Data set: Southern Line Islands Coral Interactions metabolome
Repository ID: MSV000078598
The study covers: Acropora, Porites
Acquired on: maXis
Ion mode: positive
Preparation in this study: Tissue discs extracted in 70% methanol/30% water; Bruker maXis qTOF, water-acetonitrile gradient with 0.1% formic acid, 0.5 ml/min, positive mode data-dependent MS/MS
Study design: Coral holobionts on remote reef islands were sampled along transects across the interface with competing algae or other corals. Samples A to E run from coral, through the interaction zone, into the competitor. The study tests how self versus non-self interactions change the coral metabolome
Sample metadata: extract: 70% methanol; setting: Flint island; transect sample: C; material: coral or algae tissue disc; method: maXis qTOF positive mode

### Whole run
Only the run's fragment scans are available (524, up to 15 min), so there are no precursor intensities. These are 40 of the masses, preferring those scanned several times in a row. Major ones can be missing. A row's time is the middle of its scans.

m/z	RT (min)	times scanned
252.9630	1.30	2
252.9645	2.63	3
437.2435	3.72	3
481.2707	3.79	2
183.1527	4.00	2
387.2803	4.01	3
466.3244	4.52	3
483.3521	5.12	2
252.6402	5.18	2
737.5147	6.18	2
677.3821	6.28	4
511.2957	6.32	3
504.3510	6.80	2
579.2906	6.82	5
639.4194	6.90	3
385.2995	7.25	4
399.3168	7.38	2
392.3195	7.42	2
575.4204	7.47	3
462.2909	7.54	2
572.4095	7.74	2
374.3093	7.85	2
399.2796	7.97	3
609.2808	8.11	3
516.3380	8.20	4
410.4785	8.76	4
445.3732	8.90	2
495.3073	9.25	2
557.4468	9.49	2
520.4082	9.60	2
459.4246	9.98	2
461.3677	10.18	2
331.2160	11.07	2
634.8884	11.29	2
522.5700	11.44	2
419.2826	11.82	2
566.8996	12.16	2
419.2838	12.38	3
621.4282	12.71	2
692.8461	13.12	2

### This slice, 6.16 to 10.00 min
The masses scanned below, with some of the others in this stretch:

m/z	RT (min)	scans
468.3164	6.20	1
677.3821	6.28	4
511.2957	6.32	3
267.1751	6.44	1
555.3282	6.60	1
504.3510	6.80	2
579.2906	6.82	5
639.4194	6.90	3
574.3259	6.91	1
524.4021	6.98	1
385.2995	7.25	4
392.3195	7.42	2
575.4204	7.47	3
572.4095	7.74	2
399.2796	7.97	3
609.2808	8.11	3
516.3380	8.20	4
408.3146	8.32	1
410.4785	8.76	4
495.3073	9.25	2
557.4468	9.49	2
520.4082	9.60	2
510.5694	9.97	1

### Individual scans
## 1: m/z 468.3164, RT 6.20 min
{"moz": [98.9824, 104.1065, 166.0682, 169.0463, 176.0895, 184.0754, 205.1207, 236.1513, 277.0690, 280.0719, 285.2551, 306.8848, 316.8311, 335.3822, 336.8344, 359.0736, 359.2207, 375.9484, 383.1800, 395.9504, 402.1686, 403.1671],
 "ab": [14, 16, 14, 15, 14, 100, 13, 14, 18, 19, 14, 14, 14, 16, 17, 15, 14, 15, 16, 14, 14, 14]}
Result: Best ion formula, uncertain: C22H47NO7P+. This scan alone may not settle the call.

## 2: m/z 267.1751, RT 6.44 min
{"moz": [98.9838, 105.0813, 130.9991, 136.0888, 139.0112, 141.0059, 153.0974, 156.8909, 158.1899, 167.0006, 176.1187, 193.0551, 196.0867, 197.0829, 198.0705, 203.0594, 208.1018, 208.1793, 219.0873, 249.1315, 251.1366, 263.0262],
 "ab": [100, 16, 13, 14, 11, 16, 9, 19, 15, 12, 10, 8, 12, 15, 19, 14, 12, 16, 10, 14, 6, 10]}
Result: Best ion formula, uncertain: C12H28O4P+. This scan alone may not settle the call. Much of the strong signal is not assigned to this ion.

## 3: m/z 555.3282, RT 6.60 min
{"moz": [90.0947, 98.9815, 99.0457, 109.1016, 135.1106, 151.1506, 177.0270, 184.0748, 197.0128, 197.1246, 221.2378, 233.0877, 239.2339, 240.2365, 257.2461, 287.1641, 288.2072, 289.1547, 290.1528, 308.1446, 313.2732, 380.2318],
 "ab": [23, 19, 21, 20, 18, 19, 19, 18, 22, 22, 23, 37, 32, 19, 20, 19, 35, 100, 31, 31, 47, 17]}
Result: Best ion formula, uncertain: C24H54NaO8P2+. This scan alone may not settle the call.
Assigned peaks: 99.0457 = C5H7O2+; 109.1016 = C8H13+; 177.0270 = C4H11NaO4P+; 257.2461 = C16H33O2+; 313.2732 = C19H37O3+

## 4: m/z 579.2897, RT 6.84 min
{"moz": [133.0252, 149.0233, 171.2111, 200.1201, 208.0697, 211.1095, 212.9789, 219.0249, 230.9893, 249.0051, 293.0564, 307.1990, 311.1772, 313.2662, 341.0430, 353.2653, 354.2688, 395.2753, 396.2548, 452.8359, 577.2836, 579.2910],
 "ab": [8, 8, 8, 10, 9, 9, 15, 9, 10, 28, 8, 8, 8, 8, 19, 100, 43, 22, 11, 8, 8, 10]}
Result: Tentatively the lipid SQMG 16:0 (C25H48O11S, [M+Na]+). This scan alone may not settle the call.
Assigned peaks: 149.0233 = C8H5O3+; 171.2111 = C12H27+

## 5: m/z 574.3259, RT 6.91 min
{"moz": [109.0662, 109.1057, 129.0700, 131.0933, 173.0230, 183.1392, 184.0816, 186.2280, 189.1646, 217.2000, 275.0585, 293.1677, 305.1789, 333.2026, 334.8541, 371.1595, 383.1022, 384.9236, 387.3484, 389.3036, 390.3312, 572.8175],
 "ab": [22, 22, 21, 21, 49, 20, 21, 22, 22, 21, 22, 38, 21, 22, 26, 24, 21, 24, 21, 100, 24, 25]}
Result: Best ion formula, uncertain: C25H52NO11S+. Another ion of the same compound would help confirm this.
Assigned peaks: 109.0662 = C7H9O+; 129.0700 = C10H9+; 183.1392 = C11H19O2+; 184.0816 = C5H14NO6+; 189.1646 = C14H21+; 217.2000 = C13H29S+; 305.1789 = C15H29O4S+; 387.3484 = C23H47O4+

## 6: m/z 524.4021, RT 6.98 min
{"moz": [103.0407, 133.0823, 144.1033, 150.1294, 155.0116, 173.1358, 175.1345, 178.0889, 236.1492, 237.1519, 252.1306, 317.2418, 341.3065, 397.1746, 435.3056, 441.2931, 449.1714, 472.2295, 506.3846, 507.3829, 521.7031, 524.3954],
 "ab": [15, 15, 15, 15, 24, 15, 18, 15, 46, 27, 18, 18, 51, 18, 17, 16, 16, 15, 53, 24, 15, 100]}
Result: Best ion formula, uncertain: C30H54NO6+. This scan alone may not settle the call.

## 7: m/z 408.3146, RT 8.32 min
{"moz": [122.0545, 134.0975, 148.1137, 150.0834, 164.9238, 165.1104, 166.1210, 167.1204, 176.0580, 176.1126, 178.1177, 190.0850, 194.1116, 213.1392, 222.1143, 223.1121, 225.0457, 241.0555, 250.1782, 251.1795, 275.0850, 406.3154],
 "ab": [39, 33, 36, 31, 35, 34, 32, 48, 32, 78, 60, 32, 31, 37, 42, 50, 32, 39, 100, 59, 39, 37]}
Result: Best ion formula, uncertain: C24H42NO4+. This scan alone may not settle the call. Much of the strong signal is not assigned to this ion.

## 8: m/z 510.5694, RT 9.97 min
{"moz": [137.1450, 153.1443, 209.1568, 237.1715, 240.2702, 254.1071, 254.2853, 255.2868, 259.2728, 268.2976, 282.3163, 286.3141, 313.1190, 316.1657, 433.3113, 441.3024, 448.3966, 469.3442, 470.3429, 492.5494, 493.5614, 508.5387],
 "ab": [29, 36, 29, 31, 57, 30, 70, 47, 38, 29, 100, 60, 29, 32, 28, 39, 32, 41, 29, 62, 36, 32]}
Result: Best ion formula, uncertain: C34H72NO+. This scan alone may not settle the call.

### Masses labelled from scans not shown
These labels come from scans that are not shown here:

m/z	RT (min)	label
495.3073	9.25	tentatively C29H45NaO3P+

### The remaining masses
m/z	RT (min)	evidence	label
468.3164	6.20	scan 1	tentatively C22H47NO7P+
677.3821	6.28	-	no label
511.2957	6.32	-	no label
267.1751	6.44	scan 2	tentatively C12H28O4P+ (the spectrum may be mixed)
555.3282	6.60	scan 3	tentatively C24H54NaO8P2+
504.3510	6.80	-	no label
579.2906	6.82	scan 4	tentatively SQMG 16:0, C25H48O11S [M+Na]+
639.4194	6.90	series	probably an ethoxylated polymer, one of a series 44.026 Da apart in neutral mass
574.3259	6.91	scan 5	tentatively C25H52NO11S+
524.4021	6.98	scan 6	tentatively C30H54NO6+
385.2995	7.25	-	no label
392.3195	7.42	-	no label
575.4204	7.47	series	probably an ethoxylated polymer, one of a series 44.026 Da apart in neutral mass
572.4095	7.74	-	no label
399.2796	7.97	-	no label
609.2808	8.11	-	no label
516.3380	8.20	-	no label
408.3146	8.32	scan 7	tentatively C24H42NO4+ (the spectrum may be mixed)
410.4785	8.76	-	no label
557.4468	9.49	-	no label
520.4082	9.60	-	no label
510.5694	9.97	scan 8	tentatively C34H72NO+